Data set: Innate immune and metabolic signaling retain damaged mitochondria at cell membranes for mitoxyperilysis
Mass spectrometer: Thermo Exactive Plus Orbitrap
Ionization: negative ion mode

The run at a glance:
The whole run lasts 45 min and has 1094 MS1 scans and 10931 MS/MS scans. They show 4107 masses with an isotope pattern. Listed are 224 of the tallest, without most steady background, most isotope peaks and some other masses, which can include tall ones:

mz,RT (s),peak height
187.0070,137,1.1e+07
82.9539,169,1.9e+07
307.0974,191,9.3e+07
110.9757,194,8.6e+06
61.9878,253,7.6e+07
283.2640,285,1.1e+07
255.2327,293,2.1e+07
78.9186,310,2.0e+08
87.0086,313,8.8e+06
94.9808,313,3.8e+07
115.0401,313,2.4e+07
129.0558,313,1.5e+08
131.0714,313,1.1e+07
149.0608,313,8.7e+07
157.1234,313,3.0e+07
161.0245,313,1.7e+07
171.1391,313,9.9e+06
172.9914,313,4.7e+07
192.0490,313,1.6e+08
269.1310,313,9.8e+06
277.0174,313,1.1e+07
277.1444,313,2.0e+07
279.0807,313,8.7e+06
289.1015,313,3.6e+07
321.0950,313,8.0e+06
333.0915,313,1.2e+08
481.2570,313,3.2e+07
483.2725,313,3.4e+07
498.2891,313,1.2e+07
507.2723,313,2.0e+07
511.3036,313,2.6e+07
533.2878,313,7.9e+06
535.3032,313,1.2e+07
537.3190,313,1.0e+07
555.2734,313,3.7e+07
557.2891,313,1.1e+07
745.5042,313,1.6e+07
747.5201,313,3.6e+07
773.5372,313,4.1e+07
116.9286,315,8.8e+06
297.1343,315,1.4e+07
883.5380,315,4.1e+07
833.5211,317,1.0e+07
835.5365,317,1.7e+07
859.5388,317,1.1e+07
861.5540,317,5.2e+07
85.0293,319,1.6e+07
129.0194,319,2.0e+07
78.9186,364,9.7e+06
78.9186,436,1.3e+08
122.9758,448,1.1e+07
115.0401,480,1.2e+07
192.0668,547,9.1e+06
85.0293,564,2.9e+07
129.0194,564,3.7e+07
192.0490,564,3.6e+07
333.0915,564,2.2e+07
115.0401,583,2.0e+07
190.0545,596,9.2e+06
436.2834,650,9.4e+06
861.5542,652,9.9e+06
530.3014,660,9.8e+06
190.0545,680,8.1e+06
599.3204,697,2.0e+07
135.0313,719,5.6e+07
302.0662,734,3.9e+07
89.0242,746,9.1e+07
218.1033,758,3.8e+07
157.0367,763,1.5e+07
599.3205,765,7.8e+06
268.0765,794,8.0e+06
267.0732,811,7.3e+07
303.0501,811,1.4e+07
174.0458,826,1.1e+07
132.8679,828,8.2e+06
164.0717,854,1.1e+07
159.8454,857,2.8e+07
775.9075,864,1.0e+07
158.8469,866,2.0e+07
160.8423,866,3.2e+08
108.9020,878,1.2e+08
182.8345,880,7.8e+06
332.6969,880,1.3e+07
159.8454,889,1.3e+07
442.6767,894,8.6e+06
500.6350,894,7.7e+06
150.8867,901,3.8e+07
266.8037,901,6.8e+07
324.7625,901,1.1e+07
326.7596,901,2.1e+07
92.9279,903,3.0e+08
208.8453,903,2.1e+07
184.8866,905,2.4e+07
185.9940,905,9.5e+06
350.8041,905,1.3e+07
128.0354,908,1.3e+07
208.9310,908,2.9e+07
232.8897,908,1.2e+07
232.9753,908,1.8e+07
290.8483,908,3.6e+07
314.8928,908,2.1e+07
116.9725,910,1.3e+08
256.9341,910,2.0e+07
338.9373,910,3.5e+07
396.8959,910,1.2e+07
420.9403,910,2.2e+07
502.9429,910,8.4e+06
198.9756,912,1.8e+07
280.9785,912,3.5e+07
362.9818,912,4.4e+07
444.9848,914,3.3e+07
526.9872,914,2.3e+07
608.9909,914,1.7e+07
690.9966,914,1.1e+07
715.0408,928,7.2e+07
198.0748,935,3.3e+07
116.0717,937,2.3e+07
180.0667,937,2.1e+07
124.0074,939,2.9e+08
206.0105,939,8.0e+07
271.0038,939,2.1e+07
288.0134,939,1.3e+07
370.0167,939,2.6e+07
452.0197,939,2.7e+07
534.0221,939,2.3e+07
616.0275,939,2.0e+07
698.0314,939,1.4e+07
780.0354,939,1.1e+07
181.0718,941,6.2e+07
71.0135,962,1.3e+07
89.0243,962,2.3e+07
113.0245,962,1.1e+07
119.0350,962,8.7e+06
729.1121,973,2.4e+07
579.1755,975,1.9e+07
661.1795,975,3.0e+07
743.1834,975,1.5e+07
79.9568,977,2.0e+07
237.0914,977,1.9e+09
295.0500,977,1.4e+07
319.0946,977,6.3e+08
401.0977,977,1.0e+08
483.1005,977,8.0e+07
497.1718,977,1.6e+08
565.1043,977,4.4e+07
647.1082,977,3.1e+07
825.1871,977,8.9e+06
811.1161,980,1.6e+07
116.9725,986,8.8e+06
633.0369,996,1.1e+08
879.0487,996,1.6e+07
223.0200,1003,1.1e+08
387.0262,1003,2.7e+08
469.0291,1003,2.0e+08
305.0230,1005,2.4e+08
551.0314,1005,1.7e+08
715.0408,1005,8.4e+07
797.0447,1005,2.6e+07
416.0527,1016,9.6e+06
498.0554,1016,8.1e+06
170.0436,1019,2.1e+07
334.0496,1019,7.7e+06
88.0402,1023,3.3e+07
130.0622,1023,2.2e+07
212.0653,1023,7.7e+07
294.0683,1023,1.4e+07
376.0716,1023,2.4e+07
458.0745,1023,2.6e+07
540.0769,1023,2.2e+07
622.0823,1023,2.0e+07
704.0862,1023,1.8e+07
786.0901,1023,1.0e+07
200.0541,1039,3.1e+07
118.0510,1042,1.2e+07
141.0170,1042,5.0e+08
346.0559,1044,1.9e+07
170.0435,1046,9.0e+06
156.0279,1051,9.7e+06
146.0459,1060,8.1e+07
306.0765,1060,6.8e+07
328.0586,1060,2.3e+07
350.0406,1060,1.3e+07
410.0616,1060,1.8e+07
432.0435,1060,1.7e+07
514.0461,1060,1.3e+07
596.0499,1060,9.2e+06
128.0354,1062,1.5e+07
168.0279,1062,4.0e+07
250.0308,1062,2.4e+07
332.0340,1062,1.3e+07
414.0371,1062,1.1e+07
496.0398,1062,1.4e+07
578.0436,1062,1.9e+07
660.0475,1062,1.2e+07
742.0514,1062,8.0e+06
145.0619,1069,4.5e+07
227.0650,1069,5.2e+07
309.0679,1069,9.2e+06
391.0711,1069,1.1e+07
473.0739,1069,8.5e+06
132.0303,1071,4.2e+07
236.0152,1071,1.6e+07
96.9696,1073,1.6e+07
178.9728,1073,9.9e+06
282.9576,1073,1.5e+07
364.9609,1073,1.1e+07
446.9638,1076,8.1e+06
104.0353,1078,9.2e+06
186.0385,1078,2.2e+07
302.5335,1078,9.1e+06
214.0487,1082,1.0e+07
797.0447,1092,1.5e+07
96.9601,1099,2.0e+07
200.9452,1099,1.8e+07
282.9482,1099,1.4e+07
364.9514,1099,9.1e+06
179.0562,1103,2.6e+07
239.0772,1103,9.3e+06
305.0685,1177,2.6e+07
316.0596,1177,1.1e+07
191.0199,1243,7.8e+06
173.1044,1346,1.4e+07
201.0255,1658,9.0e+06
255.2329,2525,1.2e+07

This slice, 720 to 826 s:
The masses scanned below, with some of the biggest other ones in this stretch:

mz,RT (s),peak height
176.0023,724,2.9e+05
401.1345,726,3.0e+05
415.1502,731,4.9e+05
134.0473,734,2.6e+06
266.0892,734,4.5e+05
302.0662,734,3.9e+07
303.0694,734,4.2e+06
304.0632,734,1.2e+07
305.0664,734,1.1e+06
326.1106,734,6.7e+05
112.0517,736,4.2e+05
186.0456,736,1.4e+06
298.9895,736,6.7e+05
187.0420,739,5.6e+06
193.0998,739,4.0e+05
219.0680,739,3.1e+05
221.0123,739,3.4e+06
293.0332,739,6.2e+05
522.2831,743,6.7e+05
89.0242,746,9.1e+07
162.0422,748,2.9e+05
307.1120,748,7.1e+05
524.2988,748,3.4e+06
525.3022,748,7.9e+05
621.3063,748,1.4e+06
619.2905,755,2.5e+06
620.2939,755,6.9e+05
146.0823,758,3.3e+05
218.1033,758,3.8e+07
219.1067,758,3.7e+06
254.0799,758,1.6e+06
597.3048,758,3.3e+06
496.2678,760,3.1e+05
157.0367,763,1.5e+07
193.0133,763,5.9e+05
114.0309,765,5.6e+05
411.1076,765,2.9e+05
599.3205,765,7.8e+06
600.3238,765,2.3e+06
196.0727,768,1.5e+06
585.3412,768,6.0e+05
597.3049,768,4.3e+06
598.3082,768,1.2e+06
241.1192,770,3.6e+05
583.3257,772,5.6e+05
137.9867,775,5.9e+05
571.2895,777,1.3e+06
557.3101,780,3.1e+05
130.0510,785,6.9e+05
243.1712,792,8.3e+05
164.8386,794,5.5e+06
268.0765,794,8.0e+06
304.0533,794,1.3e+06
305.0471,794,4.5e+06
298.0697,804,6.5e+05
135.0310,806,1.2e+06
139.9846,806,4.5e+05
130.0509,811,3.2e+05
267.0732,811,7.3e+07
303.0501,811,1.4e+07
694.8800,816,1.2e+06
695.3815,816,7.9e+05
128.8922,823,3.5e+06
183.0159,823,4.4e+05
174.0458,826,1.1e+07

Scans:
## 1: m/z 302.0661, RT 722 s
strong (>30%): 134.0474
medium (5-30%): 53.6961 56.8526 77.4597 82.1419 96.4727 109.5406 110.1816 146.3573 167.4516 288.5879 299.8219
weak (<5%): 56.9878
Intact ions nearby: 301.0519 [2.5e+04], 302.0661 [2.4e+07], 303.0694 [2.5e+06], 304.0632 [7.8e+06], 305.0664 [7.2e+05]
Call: Tentatively Adenosine, Nc1ncnc2c1ncn2C1OC(CO)C(O)C1O (C10H13N5O4, [M+Cl]-). Estimated probability 0.63.
Structure candidates for C10H13N5O4 [M+Cl]-, most likely first:
  Adenosine, Nc1ncnc2c1ncn2C1OC(CO)C(O)C1O 63%
  none of these 37%
Fragment ions:
  134.0474: C5H4N5-

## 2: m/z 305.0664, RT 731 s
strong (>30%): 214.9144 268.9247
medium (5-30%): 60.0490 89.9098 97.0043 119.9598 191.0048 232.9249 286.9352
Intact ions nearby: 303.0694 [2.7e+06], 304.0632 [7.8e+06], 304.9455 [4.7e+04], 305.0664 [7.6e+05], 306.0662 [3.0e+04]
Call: Reads as inorganic or metal-containing ion. Estimated probability 0.65.

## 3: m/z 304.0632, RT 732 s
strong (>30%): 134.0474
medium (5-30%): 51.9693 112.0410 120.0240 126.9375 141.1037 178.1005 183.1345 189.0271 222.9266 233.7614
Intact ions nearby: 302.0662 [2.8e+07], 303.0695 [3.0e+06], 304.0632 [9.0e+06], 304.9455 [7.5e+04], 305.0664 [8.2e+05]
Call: Tentatively Adenosine, Nc1ncnc2c1ncn2C1OC(CO)C(O)C1O (C10H13N5O4, [M+Cl]-). The selected precursor is its M+2 isotope peak. Estimated probability 0.52.

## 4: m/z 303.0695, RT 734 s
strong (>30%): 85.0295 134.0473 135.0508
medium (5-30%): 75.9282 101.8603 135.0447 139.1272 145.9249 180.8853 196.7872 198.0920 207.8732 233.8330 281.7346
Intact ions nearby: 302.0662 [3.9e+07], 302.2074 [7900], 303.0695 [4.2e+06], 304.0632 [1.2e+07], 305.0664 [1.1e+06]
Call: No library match. No formula scored well. Low-mass fragments fit 85.0295 C4H5O2-.

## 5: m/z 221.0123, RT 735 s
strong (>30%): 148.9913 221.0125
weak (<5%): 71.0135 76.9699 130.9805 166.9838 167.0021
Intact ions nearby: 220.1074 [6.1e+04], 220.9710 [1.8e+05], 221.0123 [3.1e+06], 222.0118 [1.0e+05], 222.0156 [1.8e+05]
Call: Reads as metal adduct ion. Estimated probability 0.58.

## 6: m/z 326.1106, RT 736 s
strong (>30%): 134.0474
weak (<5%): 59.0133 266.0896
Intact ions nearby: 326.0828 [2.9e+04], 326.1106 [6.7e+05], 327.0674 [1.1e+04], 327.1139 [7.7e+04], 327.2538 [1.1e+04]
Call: This mass peaks at the same time as that of scan 1, and the two masses fit one molecule, C10H13N5O4, as [M+Cl]- there and [M+CH3COO]- here. [M+CH3COO]- of C10H13N5O4, probably Adenosine, Nc1ncnc2c1ncn2C1OC(CO)C(O)C1O. Estimated probability 0.72.
Structure candidates for C10H13N5O4 [M+CH3COO]-, most likely first:
  Adenosine, Nc1ncnc2c1ncn2C1OC(CO)C(O)C1O 72%
  none of these 28%
Fragment ions:
  134.0474: C5H4N5- deprotonated adenine
  59.0133: C2H3O2-

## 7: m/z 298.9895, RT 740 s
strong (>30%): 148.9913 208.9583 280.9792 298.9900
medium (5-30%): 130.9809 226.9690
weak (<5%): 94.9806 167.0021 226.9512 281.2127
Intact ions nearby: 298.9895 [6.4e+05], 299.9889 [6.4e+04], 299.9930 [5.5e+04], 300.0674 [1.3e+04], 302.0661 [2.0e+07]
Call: Reads as inorganic or metal-containing ion. Estimated probability 0.80.

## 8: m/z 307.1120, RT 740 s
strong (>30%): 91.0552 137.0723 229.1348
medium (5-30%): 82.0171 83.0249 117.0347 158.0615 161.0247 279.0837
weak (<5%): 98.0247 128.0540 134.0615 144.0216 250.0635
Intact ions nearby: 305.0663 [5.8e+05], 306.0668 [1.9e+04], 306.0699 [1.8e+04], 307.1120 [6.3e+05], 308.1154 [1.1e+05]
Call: Tentatively benzylpenilloic acid, CC1(C)SC(CNC(=O)Cc2ccccc2)NC1C(=O)O or a related isomer (C15H20N2O3S, [M-H]-). Estimated probability 0.52. Class: Carboxylic acids and derivatives.
Structure candidates for C15H20N2O3S [M-H]-, most likely first:
  benzylpenilloic acid, CC1(C)SC(CNC(=O)Cc2ccccc2)NC1C(=O)O 38%
  CC1(C)CNC(C(NC(=O)Cc2ccccc2)C(=O)O)S1 3%
  none of these 59%
Fragment ions:
  229.1348: C14H17N2O- loss of CH2O2S
  161.0247: C9H5O3-
  158.0615: C10H8NO-
  137.0723: C7H9N2O-
  117.0347: C8H5O-
  91.0552: C7H7-
  83.0249: C3H3N2O-

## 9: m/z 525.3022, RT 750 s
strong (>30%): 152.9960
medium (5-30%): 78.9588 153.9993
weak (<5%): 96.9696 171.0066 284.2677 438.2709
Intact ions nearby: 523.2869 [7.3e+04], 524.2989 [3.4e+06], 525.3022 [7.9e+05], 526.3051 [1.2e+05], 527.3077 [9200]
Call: Probably LPS 18:0, C24H48NO9P, as [M-H]-. The selected precursor is its M+1 isotope peak. Estimated probability 0.79.

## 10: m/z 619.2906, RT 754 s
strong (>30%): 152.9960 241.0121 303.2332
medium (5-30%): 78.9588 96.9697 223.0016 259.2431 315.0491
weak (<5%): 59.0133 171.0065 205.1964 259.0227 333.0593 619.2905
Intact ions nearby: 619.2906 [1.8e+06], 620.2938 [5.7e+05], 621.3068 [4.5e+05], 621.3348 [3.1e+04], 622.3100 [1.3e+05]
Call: lysophosphatidylinositol; LPI 20:4; C29H49O12P; [M-H]-. Double-bond position and branching are not determined.
Fragment ions:
  619.2905: precursor
  315.0491: C9H16O10P-
  303.2332: C20H31O2-
  259.2431: C19H31-
  259.0227: C6H12O9P-
  241.0121: C6H10O8P-
  223.0016: C6H8O7P-
  152.9960: C3H6O5P-
  96.9697: H2O4P-
  78.9588: O3P-

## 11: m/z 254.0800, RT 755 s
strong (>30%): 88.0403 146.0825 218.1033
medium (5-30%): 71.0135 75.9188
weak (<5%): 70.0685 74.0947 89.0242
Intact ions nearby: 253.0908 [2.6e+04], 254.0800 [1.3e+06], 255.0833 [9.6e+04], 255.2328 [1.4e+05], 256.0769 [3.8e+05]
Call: C9H17NO5, seen as [M+Cl]-; assigned to pantothenic acid, CC(C)(CO)C(O)C(=O)NCCC(=O)O. Estimated probability 0.96. Class: Organooxygen compounds.
Structure candidates for C9H17NO5 [M+Cl]-, most likely first:
  pantothenic acid, CC(C)(CO)C(O)C(=O)NCCC(=O)O 96%
  none of these 4%
Fragment ions:
  218.1033: C9H16NO5- loss of HCl
  146.0825: C6H12NO3- (piece *NC(=O)C(O)C(C)(C)CO)
  89.0242: C3H5O3-
  88.0403: C3H6NO2-
  71.0135: C3H3O2-

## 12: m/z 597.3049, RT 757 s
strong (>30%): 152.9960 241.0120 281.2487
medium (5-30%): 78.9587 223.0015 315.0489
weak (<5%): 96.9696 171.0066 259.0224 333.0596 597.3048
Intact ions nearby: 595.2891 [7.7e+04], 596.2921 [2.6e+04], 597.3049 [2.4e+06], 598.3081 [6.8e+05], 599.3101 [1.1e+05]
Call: lysophosphatidylinositol; LPI 18:1; C27H51O12P; [M-H]-.
Fragment ions:
  597.3048: precursor
  315.0489: C9H16O10P-
  281.2487: C18H33O2-
  241.0120: C6H10O8P-
  223.0015: C6H8O7P-
  171.0066: C3H8O6P-
  152.9960: C3H6O5P-
  78.9587: O3P-

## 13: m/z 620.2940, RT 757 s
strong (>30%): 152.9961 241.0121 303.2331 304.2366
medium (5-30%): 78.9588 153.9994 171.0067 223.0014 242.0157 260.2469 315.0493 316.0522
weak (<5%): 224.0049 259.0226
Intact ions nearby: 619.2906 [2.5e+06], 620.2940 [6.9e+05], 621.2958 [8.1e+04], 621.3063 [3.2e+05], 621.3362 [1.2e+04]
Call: A weak lead: LPI 20:4, C29H49O12P, [M-H]-. The selected precursor is its M+1 isotope peak. Estimated probability 0.59.

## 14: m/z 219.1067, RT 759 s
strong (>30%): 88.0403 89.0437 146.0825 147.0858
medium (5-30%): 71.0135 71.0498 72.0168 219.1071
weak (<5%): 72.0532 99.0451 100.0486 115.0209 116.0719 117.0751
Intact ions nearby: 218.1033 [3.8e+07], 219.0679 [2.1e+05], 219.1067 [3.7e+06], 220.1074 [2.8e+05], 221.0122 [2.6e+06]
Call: [M-H]- of C9H17NO5, probably pantothenic acid, CC(C)(CO)C(O)C(=O)NCCC(=O)O. Estimated probability 0.89. Class: Organooxygen compounds. The selected precursor is its M+1 isotope peak.

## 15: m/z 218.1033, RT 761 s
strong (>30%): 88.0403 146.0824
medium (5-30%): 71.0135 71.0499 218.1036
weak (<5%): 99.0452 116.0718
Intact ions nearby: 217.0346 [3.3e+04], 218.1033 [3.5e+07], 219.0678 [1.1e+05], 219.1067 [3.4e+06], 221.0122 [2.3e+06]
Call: Comes out with scan 11, and the two masses fit one molecule, C9H17NO5, as [M+Cl]- there and [M-H]- here. Putatively pantothenic acid (C9H17NO5, [M-H]-): O=C(O)CCNC(=O)C(O)C(C)(C)CO. (Organic oxygen compounds > Organooxygen compounds).
Fragment ions:
  218.1036: precursor
  146.0824: C6H12NO3- (piece *NC(=O)C(O)C(C)(C)CO)
  116.0718: C5H10NO2-
  99.0452: C5H7O2-
  88.0403: C3H6NO2-
  71.0499: C4H7O- (piece *C(C)(C)CO)
  71.0135: C3H3O2-

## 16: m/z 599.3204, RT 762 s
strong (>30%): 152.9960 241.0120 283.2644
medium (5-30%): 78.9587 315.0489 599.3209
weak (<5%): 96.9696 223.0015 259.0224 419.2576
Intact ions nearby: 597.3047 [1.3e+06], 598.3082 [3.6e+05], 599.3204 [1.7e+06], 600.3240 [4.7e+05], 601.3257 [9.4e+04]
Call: LPI 18:0, C27H53O12P, [M-H]-; lysophosphatidylinositol by its class-specific fragments.
Fragment ions:
  599.3209: precursor
  315.0489: C9H16O10P-
  283.2644: C18H35O2-
  241.0120: C6H10O8P-
  152.9960: C3H6O5P-
  78.9587: O3P-

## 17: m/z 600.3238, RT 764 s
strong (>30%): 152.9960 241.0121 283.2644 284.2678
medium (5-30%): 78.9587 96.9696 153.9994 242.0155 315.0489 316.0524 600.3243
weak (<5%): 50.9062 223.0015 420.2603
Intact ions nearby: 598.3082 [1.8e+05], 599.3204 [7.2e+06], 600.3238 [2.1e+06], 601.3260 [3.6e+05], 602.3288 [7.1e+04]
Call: The ion is C27H52O12P-. Estimated probability 0.98. Class: Glycerophospholipids. The selected precursor is its M+1 isotope peak.

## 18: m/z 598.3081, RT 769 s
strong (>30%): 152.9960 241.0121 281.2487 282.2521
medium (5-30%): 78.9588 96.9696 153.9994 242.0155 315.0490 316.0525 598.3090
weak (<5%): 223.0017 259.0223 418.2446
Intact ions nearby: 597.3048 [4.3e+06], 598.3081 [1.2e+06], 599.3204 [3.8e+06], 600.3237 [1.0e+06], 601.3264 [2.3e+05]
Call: The ion is C27H50O12P-. Estimated probability 0.98. Class: Glycerophospholipids. The selected precursor is its M+1 isotope peak.

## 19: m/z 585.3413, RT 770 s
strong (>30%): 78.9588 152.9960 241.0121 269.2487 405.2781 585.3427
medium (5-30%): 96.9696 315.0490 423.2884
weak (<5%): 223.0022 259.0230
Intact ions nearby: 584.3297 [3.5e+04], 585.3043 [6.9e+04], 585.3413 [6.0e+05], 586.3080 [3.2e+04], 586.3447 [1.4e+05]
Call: The ion is C27H54O11P-. Estimated probability 1.00. Class: Glycerophospholipids.
Fragment ions:
  585.3427: precursor
  423.2884: C21H44O6P-
  405.2781: C21H42O5P-
  315.0490: C9H16O10P-
  269.2487: C17H33O2-
  241.0121: C6H10O8P-
  152.9960: C3H6O5P-
  96.9696: H2O4P-
  78.9588: O3P-

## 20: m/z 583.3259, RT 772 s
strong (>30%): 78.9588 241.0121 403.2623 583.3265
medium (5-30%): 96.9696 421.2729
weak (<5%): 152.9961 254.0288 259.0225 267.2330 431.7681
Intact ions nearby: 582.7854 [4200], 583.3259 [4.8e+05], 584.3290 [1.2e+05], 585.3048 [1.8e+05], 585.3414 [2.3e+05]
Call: Likely formula C27H53O11P ([M-H]-, ion C27H52O11P-). Estimated probability 0.98. Class: Glycerophospholipids.
Fragment ions:
  583.3265: precursor
  421.2729: C21H42O6P-
  403.2623: C21H40O5P-
  241.0121: C6H10O8P-
  96.9696: H2O4P-
  78.9588: O3P-

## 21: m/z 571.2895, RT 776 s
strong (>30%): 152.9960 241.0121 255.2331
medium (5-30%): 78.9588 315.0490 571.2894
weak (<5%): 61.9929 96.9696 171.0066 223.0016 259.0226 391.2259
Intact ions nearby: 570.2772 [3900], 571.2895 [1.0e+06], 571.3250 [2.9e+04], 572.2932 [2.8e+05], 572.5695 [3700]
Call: lysophosphatidylinositol; LPI 16:0; C25H49O12P; [M-H]-.
Fragment ions:
  571.2894: precursor
  315.0490: C9H16O10P-
  255.2331: C16H31O2-
  241.0121: C6H10O8P-
  152.9960: C3H6O5P-
  78.9588: O3P-

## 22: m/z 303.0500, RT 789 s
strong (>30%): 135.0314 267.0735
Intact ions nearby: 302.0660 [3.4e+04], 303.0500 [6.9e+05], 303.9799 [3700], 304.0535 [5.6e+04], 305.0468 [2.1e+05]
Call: [M+Cl]- of C10H12N4O5, probably Inosine, O=c1nc[nH]c2c1ncn2C1OC(CO)C(O)C1O. Estimated probability 0.78.
Structure candidates for C10H12N4O5 [M+Cl]-, most likely first:
  Inosine, O=c1nc[nH]c2c1ncn2C1OC(CO)C(O)C1O 78%
  none of these 22%
Fragment ions:
  267.0735: C10H11N4O5- loss of HCl
  135.0314: C5H3N4O- (piece *n1cnc2c(=O)nc[nH]c21)

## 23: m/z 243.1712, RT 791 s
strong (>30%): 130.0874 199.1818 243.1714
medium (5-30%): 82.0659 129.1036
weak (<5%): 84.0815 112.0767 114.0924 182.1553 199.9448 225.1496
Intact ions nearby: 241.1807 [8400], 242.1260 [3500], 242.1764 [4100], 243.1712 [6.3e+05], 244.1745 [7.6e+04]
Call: Likely formula C12H24N2O3 ([M-H]-, ion C12H23N2O3-). Estimated probability 1.00.
Fragment ions:
  243.1714: precursor
  199.1818: C11H23N2O- loss of CO2
  182.1553: C11H20NO- loss of CH3NO2
  130.0874: C6H12NO2-
  129.1036: C6H13N2O-
  82.0659: C5H8N-

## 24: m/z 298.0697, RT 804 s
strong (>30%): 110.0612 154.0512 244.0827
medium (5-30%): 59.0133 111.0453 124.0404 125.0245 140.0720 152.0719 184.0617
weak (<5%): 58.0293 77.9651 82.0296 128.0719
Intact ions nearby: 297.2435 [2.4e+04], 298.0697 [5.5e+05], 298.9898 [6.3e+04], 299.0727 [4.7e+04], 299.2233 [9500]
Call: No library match. Tentative formulas, best first: C10H17ClNO7- 0.37. Low-mass fragments fit 154.0512 C7H8NO3-, 152.0719 C8H10NO2-, 140.0720 C7H10NO2-, 125.0245 C6H5O3-, 124.0404 C6H6NO2-, 111.0453 C6H7O2-, 110.0612 C6H8NO-.

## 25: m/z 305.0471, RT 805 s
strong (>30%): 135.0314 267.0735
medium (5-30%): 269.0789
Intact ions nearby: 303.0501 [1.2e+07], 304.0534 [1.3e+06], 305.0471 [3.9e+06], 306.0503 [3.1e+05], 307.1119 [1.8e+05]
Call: Tentatively Inosine, O=c1nc[nH]c2c1ncn2C1OC(CO)C(O)C1O (C10H12N4O5, [M+Cl]-). The selected precursor is its M+2 isotope peak. Estimated probability 0.67.

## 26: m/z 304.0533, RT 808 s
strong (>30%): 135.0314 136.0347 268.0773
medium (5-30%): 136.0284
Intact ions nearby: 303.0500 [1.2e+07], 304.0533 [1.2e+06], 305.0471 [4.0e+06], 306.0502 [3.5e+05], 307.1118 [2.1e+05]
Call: The ion is C10H12ClN4O5-. The selected precursor is its M+1 isotope peak.

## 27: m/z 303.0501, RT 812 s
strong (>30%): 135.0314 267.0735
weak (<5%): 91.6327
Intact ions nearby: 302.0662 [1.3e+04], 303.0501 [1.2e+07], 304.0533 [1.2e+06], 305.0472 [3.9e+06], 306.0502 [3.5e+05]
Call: [M+Cl]- of C10H12N4O5, probably Inosine, O=c1nc[nH]c2c1ncn2C1OC(CO)C(O)C1O. Estimated probability 0.78.
Structure candidates for C10H12N4O5 [M+Cl]-, most likely first:
  Inosine, O=c1nc[nH]c2c1ncn2C1OC(CO)C(O)C1O 78%
  none of these 22%
Fragment ions:
  267.0735: C10H11N4O5- loss of HCl
  135.0314: C5H3N4O- (piece *n1cnc2c(=O)nc[nH]c21)

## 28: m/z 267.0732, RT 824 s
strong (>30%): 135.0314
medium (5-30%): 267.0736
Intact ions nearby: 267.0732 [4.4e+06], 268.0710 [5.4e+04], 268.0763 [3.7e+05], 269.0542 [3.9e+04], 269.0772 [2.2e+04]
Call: This mass peaks at the same time as that of scan 22, and together they fit one molecule, C10H12N4O5, as [M+Cl]- there and [M-H]- here. [M-H]- of C10H12N4O5, probably Inosine, O=c1nc[nH]c2c1ncn2C1OC(CO)C(O)C1O. A better scan would help confirm this. Estimated probability 0.74.
Structure candidates for C10H12N4O5 [M-H]-, most likely first:
  Inosine, O=c1nc[nH]c2c1ncn2C1OC(CO)C(O)C1O 74%
  Allopurinol riboside, OCC1OC(n2ncc3c(O)ncnc32)C(O)C1O 5%
  none of these 21%
Fragment ions:
  267.0736: precursor
  135.0314: C5H3N4O- (piece *n1cnc2c(=O)nc[nH]c21)

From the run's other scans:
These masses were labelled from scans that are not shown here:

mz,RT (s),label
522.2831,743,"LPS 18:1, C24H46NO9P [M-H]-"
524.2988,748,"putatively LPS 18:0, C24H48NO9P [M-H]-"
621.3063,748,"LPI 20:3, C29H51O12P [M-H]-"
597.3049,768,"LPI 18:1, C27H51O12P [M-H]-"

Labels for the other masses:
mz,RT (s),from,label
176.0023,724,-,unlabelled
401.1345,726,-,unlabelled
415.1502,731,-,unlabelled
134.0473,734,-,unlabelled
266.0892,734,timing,probably [M-H]- of the molecule that gives 326.1106 (likely Adenosine)
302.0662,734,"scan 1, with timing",probably [M+Cl]- of the molecule that gives 326.1106 (likely Adenosine)
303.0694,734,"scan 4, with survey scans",probably an isotope peak of 302.0662
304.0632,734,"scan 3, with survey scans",probably an isotope peak of 302.0662
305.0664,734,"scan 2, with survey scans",probably an isotope peak of 302.0662
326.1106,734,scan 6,"likely Adenosine, C10H13N5O4 [M+CH3COO]-"
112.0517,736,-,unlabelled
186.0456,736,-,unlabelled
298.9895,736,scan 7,probably an inorganic or metal-containing ion
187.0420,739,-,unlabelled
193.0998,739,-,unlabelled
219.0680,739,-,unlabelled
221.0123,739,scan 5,probably a metal adduct ion
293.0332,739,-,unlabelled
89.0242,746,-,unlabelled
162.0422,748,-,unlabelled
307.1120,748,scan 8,"tentatively benzylpenilloic acid or an isomer, C15H20N2O3S [M-H]-"
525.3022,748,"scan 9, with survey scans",probably an isotope peak of 524.2988
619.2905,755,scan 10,"LPI 20:4, C29H49O12P [M-H]-"
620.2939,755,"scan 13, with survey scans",probably an isotope peak of 619.2905
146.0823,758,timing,probably an in-source fragment of the molecule that gives 218.1033 (putatively pantothenic acid)
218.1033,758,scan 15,"putatively pantothenic acid, C9H17NO5 [M-H]-"
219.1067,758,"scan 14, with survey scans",probably an isotope peak of 218.1033
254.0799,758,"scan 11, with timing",probably [M+Cl]- of the molecule that gives 218.1033 (putatively pantothenic acid)
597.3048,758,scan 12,"LPI 18:1, C27H51O12P [M-H]-"
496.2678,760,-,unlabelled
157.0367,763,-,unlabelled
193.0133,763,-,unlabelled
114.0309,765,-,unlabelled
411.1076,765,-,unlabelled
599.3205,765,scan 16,"LPI 18:0, C27H53O12P [M-H]-"
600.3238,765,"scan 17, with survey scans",probably an isotope peak of 599.3205
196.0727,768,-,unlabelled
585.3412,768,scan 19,C27H54O11P-
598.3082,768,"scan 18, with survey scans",probably an isotope peak of 597.3049
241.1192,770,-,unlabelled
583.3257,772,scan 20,probably C27H53O11P [M-H]-
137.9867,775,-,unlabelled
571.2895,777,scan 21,"LPI 16:0, C25H49O12P [M-H]-"
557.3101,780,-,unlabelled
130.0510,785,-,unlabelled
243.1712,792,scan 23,probably C12H24N2O3 [M-H]-
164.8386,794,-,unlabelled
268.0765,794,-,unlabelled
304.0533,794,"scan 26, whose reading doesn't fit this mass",unlabelled
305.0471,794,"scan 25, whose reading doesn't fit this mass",unlabelled
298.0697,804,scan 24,unlabelled
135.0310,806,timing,probably an in-source fragment of the molecule that gives 267.0732 (likely Inosine)
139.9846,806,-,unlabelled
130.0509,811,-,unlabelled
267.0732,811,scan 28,"likely Inosine, C10H12N4O5 [M-H]-"
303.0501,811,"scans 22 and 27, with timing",probably [M+Cl]- of the molecule that gives 267.0732 (likely Inosine)
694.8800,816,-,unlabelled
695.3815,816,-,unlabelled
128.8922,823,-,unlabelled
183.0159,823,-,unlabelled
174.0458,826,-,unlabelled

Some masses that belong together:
- At 734 s, 3 masses probably come from one molecule, likely Adenosine (C10H13N5O4): 326.1106 [M+CH3COO]-, 266.0892 [M-H]- and 302.0662 [M+Cl]-.
- At 758 s, 3 masses probably come from one molecule, putatively pantothenic acid (C9H17NO5): 218.1033 [M-H]-, 254.0799 [M+Cl]- and 146.0823 fragment.
- At 811 s, 3 masses probably come from one molecule, likely Inosine (C10H12N4O5): 267.0732 [M-H]-, 303.0501 [M+Cl]- and 135.0310 fragment.